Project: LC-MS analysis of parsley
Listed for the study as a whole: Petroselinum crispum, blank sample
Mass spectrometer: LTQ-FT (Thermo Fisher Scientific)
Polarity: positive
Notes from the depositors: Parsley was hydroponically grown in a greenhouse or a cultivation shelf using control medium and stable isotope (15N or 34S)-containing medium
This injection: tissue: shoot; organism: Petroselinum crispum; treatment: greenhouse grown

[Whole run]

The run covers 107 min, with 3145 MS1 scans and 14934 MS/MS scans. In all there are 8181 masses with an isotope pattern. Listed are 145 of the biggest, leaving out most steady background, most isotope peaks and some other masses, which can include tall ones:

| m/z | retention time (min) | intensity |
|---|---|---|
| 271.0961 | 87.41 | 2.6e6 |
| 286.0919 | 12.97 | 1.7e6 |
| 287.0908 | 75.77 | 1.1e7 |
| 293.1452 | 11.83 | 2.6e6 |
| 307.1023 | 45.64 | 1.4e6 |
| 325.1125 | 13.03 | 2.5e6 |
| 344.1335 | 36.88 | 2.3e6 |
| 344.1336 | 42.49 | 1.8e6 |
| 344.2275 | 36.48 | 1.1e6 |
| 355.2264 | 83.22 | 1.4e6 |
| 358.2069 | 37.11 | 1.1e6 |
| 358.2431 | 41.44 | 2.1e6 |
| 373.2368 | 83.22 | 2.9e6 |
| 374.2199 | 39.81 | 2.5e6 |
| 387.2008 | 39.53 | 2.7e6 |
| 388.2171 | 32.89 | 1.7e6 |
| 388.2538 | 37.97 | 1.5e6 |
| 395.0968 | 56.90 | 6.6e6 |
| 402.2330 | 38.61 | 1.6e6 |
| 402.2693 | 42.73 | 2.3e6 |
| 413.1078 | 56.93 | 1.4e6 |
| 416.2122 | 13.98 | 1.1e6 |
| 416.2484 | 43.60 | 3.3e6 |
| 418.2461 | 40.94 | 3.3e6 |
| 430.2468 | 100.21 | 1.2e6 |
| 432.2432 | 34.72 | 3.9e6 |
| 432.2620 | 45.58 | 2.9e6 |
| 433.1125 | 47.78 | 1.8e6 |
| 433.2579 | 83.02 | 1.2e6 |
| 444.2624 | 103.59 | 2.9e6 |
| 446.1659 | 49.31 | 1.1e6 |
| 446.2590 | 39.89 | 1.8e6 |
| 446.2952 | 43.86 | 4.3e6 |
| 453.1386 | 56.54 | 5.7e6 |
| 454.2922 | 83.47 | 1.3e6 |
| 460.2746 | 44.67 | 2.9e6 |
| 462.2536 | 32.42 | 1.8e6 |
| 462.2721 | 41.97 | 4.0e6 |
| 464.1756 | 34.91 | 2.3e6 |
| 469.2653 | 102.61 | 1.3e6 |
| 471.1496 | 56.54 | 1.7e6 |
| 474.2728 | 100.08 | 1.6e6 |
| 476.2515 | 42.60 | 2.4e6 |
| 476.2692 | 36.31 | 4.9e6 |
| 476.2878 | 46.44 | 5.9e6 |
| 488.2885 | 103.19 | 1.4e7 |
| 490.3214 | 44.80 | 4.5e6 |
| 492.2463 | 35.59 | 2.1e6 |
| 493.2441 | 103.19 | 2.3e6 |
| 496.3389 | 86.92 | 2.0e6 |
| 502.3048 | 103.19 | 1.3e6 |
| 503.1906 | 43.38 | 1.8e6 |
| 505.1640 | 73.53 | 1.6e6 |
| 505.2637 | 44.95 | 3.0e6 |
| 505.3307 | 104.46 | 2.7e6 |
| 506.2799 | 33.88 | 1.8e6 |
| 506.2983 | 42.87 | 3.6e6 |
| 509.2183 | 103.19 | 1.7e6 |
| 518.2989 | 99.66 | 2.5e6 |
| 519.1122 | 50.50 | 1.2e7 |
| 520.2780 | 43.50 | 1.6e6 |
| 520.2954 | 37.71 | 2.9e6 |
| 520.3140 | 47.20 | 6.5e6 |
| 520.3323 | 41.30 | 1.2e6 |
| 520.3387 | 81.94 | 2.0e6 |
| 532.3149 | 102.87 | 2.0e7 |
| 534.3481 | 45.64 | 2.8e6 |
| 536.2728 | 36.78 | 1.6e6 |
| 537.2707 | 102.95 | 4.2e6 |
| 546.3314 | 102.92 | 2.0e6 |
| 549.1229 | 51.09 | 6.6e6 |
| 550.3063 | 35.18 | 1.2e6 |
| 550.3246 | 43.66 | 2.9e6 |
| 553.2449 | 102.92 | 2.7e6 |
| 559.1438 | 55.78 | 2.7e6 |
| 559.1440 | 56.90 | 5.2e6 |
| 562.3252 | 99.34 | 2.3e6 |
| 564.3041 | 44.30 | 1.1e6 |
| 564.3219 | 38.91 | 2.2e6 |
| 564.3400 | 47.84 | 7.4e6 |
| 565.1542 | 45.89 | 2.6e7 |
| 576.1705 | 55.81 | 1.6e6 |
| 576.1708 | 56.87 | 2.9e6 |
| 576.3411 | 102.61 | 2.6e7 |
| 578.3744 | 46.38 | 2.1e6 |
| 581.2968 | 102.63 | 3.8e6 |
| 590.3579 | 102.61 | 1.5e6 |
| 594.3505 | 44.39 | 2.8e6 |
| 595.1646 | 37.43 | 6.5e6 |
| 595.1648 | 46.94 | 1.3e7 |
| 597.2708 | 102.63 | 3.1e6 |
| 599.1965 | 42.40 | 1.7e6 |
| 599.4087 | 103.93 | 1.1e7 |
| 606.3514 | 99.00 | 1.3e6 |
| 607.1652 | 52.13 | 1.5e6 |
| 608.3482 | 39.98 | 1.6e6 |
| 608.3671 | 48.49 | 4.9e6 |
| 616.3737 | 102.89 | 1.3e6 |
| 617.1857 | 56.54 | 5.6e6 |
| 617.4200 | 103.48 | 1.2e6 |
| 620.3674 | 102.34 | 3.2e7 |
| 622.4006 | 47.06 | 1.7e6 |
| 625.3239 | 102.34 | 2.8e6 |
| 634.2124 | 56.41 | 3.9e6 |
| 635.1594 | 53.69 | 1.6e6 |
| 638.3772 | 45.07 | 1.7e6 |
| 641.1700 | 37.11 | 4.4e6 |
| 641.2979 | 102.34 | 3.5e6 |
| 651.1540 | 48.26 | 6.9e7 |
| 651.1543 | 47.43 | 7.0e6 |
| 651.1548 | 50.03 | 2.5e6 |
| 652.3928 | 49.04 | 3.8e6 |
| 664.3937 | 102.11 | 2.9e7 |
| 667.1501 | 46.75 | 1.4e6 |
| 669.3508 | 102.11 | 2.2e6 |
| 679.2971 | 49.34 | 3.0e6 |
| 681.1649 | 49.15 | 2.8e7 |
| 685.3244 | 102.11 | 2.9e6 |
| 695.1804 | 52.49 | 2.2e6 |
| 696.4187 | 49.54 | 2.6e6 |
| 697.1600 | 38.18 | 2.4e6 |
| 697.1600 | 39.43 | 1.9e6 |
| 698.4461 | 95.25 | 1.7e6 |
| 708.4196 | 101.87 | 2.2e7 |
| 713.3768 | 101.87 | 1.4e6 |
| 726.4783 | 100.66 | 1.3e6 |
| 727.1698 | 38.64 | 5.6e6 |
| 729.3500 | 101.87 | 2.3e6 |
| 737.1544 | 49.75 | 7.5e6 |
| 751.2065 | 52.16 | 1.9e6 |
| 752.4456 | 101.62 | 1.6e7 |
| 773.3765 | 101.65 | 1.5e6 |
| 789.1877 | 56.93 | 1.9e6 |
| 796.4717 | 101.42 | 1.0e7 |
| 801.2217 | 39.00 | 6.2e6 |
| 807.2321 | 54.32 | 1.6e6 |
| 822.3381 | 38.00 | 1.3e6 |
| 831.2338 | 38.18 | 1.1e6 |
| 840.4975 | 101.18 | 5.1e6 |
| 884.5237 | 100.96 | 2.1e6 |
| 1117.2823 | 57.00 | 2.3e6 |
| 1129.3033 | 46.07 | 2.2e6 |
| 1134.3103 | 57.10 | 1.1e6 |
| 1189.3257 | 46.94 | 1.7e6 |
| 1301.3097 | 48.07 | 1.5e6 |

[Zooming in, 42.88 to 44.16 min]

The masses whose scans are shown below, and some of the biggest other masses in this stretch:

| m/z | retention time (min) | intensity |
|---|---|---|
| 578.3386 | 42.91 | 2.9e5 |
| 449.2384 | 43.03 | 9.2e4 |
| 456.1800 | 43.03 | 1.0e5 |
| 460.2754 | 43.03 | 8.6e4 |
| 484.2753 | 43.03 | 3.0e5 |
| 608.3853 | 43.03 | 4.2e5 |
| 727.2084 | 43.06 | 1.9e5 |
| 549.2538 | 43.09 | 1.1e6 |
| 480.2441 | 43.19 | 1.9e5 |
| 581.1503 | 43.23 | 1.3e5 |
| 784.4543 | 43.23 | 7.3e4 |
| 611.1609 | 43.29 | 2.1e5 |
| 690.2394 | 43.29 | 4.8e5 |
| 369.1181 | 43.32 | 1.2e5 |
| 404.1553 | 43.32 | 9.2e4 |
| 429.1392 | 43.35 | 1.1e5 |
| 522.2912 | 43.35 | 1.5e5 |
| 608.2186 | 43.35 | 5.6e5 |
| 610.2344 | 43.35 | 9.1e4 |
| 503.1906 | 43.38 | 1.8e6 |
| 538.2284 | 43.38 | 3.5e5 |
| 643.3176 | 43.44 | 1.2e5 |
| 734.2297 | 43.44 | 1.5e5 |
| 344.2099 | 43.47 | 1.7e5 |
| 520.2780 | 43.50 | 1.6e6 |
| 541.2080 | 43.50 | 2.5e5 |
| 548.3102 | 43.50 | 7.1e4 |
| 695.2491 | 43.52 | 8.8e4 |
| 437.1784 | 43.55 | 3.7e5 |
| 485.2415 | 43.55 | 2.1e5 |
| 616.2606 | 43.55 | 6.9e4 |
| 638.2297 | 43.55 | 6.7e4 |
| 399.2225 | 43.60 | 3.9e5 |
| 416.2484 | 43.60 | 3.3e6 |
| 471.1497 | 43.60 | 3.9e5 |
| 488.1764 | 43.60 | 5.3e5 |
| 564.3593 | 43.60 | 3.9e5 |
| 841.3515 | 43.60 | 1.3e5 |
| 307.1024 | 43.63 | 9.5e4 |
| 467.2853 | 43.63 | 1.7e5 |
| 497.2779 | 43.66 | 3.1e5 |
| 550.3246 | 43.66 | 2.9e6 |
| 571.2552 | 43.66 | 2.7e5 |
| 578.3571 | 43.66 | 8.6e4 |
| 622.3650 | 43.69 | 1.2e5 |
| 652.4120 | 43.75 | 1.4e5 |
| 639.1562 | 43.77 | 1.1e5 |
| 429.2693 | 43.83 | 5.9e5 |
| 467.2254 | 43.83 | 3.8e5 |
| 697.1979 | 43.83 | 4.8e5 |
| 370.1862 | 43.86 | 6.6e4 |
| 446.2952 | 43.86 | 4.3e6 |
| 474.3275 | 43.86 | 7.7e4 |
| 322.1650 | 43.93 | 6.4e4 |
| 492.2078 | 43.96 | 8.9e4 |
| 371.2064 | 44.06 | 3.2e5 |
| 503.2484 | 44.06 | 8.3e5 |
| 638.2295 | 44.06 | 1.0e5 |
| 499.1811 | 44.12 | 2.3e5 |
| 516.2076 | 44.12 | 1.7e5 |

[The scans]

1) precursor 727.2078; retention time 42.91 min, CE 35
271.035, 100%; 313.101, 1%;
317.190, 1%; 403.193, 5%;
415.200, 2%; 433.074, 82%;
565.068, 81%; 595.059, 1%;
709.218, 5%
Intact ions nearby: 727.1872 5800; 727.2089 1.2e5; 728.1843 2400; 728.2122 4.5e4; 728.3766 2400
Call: Tentative composition C32H39O19+. This scan alone may not settle the call.

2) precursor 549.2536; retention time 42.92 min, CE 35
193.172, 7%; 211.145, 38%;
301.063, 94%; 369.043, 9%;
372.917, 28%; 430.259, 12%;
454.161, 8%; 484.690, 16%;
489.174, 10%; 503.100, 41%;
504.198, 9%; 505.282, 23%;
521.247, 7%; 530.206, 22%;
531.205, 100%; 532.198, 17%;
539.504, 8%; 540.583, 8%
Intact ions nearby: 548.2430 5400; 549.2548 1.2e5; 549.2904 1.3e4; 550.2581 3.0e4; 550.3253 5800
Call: The ion is C25H41O13+. This scan alone may not settle the call. Some main peaks are unassigned, so the spectrum may be mixed.

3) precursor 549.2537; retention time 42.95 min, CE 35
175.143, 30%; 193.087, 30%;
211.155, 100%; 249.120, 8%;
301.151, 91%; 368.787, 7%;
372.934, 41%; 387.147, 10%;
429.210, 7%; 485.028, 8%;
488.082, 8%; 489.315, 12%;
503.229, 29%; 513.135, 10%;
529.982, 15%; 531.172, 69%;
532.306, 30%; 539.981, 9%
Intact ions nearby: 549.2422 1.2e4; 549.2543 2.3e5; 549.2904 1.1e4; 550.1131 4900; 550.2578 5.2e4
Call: The ion is C25H41O13+. This scan alone may not settle the call. Some main peaks are unassigned, so the spectrum may be mixed.

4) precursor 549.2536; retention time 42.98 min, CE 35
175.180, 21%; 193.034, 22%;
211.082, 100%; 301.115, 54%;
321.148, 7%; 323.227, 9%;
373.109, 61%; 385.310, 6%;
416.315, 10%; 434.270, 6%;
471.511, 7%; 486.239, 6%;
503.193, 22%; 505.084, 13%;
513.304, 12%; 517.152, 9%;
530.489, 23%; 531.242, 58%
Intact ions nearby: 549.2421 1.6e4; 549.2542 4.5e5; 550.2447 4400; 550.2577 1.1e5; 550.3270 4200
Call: The ion is C25H41O13+. This scan alone may not settle the call.

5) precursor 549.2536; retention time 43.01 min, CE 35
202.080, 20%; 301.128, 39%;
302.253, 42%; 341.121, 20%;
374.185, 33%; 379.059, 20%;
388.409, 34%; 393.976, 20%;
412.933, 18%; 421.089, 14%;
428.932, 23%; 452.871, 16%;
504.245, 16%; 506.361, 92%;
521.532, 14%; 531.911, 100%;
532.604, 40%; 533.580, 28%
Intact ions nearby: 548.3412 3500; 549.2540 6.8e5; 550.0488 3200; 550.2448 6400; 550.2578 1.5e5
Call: The ion is C25H41O13+. This scan alone may not settle the call. Some main peaks are unassigned, so the spectrum may be mixed.

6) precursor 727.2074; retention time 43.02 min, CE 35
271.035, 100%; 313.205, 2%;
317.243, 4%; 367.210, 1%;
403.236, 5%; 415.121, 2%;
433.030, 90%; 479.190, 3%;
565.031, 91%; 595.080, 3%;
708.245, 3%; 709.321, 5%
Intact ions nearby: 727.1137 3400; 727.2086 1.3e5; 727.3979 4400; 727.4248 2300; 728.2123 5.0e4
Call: Tentative composition C32H39O19+. This scan alone may not settle the call. Some main peaks are unassigned, so the spectrum may be mixed.

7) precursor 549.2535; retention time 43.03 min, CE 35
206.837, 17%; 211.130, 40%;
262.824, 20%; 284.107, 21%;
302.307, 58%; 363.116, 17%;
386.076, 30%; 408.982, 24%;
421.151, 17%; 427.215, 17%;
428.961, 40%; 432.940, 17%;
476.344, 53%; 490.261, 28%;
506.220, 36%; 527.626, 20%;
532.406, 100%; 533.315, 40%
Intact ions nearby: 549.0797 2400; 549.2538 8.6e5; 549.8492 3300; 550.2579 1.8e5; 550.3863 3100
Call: The ion is C25H41O13+. This scan alone may not settle the call. Some main peaks are unassigned, so the spectrum may be mixed.

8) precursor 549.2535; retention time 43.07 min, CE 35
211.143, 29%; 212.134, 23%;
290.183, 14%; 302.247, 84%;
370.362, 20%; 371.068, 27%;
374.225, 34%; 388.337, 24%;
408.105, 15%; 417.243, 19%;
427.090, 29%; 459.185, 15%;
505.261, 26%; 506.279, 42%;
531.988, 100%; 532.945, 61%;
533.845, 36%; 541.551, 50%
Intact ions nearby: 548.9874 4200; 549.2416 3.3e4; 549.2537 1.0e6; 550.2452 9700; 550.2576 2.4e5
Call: The ion is C25H41O13+. This scan alone may not settle the call. Some main peaks are unassigned, so the spectrum may be mixed.

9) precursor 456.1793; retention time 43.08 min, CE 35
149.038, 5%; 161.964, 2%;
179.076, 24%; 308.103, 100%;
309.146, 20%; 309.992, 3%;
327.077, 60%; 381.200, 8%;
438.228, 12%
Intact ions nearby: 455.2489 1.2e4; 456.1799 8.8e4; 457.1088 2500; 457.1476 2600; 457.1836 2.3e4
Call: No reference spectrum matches. Candidate ion formulas, none certain: C20H30N3O7S+, score 0.33.

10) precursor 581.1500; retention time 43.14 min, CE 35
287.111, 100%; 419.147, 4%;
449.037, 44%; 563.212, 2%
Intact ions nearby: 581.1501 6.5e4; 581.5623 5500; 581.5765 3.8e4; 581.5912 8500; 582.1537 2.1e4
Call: Tentative composition C26H29O15+. This scan alone may not settle the call. The spectrum may be mixed.

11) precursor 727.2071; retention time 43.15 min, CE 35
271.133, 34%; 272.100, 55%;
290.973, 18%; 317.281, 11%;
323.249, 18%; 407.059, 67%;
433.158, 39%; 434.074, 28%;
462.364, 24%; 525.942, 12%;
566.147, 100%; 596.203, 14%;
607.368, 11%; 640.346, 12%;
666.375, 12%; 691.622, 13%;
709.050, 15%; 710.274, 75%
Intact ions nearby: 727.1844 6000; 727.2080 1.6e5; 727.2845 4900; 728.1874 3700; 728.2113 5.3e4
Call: Tentative composition C32H39O19+. This scan alone may not settle the call.

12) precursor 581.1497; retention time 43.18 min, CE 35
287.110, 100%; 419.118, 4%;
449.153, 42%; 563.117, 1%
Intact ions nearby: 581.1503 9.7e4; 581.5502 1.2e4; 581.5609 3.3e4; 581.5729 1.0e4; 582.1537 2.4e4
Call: Tentative composition C26H29O15+. This scan alone may not settle the call.

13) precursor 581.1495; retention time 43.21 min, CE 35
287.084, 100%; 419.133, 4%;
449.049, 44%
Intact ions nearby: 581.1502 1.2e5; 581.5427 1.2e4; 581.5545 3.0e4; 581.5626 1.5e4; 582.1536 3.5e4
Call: Tentative composition C26H29O15+. This scan alone may not settle the call.

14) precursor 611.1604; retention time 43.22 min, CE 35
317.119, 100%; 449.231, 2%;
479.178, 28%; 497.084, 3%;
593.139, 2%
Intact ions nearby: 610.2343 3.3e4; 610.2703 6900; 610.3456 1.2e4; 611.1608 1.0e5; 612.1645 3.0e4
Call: The ion is C27H31O16+. This scan alone may not settle the call.

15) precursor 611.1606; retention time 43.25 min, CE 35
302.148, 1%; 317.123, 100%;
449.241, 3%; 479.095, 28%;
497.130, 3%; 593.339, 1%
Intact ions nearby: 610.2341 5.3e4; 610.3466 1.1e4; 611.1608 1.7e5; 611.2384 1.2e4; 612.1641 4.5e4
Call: The ion is C27H31O16+. This scan alone may not settle the call. (p = 0.98)

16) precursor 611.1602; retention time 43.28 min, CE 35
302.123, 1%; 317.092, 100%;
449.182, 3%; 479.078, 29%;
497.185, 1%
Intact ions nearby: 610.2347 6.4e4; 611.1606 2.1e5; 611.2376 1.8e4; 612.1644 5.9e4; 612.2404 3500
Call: Tentative composition C27H31O16+. This scan alone may not settle the call. Some main peaks are unassigned, so the spectrum may be mixed.

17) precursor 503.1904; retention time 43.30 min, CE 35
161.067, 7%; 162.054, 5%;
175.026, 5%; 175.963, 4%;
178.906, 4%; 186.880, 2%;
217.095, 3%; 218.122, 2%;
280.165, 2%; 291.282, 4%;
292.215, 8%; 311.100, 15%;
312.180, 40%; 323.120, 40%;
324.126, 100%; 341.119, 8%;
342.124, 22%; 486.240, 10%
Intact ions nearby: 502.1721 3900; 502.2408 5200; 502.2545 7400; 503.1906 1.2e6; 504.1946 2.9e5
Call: Tentative composition C26H31O10+. This scan alone may not settle the call. Some main peaks are unassigned, so the spectrum may be mixed.

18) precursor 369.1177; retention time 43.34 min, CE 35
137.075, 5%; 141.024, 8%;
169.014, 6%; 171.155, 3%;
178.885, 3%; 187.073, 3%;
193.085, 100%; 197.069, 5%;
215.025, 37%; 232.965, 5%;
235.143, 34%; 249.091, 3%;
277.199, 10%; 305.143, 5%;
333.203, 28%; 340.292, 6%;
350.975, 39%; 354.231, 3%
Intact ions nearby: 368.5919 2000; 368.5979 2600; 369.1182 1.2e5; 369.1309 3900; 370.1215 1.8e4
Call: Tentative composition C17H21O9+. Some main peaks are unassigned, so the spectrum may be mixed.

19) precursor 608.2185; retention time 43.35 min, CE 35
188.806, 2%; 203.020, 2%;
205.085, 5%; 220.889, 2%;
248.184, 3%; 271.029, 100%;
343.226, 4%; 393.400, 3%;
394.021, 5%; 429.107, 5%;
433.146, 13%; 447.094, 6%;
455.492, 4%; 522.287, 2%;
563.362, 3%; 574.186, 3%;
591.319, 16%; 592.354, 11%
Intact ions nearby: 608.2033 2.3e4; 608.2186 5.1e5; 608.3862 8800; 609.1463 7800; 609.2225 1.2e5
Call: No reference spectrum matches. Candidate ion formulas, none certain: C33H33F3N3O3S+, score 0.36; C36H32F2N3O2S+, score 0.32.

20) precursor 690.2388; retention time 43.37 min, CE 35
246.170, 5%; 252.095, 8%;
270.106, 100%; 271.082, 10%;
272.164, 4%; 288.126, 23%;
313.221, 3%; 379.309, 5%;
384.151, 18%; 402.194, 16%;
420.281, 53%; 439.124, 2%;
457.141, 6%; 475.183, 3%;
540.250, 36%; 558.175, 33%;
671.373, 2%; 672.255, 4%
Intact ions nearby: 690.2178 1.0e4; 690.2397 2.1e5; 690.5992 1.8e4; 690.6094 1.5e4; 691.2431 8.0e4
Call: The ion is C33H40NO15+. This scan alone may not settle the call.

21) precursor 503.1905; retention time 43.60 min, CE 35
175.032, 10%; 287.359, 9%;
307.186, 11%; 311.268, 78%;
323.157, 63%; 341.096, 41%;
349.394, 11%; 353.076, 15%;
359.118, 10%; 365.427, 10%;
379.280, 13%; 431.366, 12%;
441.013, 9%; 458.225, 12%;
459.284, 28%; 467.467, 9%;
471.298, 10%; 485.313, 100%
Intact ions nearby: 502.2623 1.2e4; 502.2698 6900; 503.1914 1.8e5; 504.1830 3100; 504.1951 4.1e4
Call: Tentative composition C26H31O10+. This scan alone may not settle the call. Some main peaks are unassigned, so the spectrum may be mixed.

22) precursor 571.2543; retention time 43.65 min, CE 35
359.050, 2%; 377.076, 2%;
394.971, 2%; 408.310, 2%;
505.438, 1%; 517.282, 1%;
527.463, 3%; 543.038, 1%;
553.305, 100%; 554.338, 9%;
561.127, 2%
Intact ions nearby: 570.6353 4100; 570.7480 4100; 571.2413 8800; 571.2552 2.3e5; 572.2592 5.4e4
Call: Tentative composition C32H35N4O6+. Some main peaks are unassigned, so the spectrum may be mixed.

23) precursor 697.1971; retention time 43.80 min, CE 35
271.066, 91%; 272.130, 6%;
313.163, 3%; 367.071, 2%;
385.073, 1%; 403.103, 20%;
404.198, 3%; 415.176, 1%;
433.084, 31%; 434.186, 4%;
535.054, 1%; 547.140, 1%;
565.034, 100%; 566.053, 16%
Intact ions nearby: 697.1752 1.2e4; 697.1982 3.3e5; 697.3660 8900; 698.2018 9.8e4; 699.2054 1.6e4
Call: Ion C31H37O18+, likely [M+H]+ of C31H36O18; structure open. This scan alone may not settle the call. (p = 0.86)

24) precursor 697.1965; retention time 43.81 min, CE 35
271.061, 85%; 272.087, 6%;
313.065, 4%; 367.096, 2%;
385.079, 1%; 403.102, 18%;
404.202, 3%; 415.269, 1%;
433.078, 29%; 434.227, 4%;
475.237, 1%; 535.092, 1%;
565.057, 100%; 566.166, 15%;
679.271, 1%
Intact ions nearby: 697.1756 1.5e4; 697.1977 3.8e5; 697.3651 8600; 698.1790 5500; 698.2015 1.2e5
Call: Ion C31H37O18+, likely [M+H]+ of C31H36O18; structure open. This scan alone may not settle the call. (p = 0.88)

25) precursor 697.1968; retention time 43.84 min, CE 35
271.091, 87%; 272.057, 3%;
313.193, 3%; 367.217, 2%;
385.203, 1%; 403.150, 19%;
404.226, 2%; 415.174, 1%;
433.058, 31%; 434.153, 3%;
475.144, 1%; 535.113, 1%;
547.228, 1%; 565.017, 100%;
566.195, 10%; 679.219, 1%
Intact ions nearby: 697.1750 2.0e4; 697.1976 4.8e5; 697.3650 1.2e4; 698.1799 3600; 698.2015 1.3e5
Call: The ion is C31H37O18+. This scan alone may not settle the call. Some main peaks are unassigned, so the spectrum may be mixed.

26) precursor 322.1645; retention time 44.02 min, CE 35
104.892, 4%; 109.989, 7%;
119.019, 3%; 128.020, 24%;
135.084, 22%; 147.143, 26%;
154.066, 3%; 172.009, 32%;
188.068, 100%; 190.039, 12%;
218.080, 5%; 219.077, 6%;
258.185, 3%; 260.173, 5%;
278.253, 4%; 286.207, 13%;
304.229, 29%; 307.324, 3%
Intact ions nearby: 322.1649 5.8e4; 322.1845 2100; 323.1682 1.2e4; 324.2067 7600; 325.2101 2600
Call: Tentative composition C17H24NO5+. Some main peaks are unassigned, so the spectrum may be mixed.

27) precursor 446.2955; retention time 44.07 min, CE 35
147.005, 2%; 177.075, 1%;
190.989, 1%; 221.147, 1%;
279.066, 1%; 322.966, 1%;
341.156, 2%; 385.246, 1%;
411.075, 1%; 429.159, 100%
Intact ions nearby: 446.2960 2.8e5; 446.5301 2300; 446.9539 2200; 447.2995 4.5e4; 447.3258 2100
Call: Tentative composition C19H44NO10+. Another ion of the same compound would help confirm this. Some main peaks are unassigned, so the spectrum may be mixed.

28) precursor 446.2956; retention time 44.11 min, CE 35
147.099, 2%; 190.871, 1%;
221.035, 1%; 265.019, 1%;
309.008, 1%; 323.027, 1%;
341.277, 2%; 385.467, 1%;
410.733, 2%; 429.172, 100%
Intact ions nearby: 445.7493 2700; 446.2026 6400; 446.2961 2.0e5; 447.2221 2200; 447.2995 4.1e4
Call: Tentative composition C19H44NO10+. Another ion of the same compound would help confirm this. Some main peaks are unassigned, so the spectrum may be mixed.

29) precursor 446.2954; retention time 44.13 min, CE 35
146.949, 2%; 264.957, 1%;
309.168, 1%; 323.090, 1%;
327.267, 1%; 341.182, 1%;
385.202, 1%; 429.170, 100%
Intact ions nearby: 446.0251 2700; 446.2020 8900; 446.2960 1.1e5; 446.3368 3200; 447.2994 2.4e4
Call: Tentative composition C19H44NO10+. Another ion of the same compound would help confirm this. Some main peaks are unassigned, so the spectrum may be mixed.

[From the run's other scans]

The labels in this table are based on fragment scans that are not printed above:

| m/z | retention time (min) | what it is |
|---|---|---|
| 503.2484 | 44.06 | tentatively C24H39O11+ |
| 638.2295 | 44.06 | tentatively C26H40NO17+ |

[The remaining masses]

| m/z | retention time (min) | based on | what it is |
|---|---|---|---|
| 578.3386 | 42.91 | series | likely an ethoxylated polymer, one of a series 44.026 Da apart in neutral mass |
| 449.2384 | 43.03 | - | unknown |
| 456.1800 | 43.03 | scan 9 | unknown |
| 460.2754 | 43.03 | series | likely an ethoxylated polymer, one of a series 44.026 Da apart in neutral mass |
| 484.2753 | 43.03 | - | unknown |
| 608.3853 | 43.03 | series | likely an ethoxylated polymer, one of a series 44.026 Da apart in neutral mass |
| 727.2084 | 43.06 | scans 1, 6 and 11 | tentatively C32H39O19+ |
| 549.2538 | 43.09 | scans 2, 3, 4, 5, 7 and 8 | probably C25H41O13+ (the spectrum may be mixed) |
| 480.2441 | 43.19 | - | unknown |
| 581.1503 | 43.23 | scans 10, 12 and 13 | tentatively C26H29O15+ (the spectrum may be mixed) |
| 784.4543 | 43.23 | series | likely an ethoxylated polymer, one of a series 44.026 Da apart in neutral mass |
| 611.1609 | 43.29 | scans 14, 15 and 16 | probably C27H31O16+ |
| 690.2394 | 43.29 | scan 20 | probably C33H40NO15+ |
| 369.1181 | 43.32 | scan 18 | tentatively C17H21O9+ (the spectrum may be mixed) |
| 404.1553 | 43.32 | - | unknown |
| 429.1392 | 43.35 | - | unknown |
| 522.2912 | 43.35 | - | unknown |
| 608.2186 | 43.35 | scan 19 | unknown |
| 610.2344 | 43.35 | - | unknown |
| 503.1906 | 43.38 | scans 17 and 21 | tentatively C26H31O10+ (the spectrum may be mixed) |
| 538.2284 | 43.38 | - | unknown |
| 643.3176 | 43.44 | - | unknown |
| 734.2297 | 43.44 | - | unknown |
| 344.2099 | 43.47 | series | likely an ethoxylated polymer, one of a series 44.026 Da apart in neutral mass |
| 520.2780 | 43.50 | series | likely an ethoxylated polymer, one of a series 44.026 Da apart in neutral mass |
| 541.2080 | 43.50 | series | likely an ethoxylated polymer, one of a series 44.026 Da apart in neutral mass |
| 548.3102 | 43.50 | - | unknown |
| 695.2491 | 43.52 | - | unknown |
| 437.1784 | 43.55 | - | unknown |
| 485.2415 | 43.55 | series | likely an ethoxylated polymer, one of a series 44.026 Da apart in neutral mass |
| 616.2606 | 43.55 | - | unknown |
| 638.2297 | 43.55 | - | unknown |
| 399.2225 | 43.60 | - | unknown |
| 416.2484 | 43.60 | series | likely an ethoxylated polymer, one of a series 44.026 Da apart in neutral mass |
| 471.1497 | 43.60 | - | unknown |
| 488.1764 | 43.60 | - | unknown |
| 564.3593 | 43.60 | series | likely an ethoxylated polymer, one of a series 44.026 Da apart in neutral mass |
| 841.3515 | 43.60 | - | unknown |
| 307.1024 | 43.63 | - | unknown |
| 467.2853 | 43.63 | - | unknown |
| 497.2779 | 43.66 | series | likely an ethoxylated polymer, one of a series 44.026 Da apart in neutral mass |
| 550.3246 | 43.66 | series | likely an ethoxylated polymer, one of a series 44.026 Da apart in neutral mass |
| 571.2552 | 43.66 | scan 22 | tentatively C32H35N4O6+ (the spectrum may be mixed) |
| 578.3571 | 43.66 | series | likely an ethoxylated polymer, one of a series 44.026 Da apart in neutral mass |
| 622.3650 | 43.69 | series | likely an ethoxylated polymer, one of a series 44.026 Da apart in neutral mass |
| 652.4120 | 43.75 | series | likely an ethoxylated polymer, one of a series 44.026 Da apart in neutral mass |
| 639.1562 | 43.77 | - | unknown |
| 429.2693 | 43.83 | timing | probably [M+H]+ of the molecule that gives 446.2952 (tentatively C19H40O10), in a PEG-type series, so probably a contaminant |
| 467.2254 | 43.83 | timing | probably [M+K]+ of the molecule that gives 446.2952 (tentatively C19H40O10), in a PEG-type series, so probably a contaminant |
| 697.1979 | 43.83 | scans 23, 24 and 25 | probably C31H36O18 [M+H]+ |
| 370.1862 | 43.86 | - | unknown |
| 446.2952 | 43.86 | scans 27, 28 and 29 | tentatively C19H44NO10+ (the spectrum may be mixed), which with 429.2693 and 467.2254 fits [M+NH4]+ of C19H40O10, in a PEG-type series, so probably a contaminant |
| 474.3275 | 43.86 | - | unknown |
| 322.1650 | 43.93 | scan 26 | tentatively C17H24NO5+ (the spectrum may be mixed) |
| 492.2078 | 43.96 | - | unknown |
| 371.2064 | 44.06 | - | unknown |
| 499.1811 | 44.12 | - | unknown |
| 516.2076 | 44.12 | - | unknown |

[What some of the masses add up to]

- At 43.86 min, 3 masses probably come from one molecule, C19H40O10, in a PEG-type series, so probably a contaminant: 446.2952 [M+NH4]+, 429.2693 [M+H]+ and 467.2254 [M+K]+.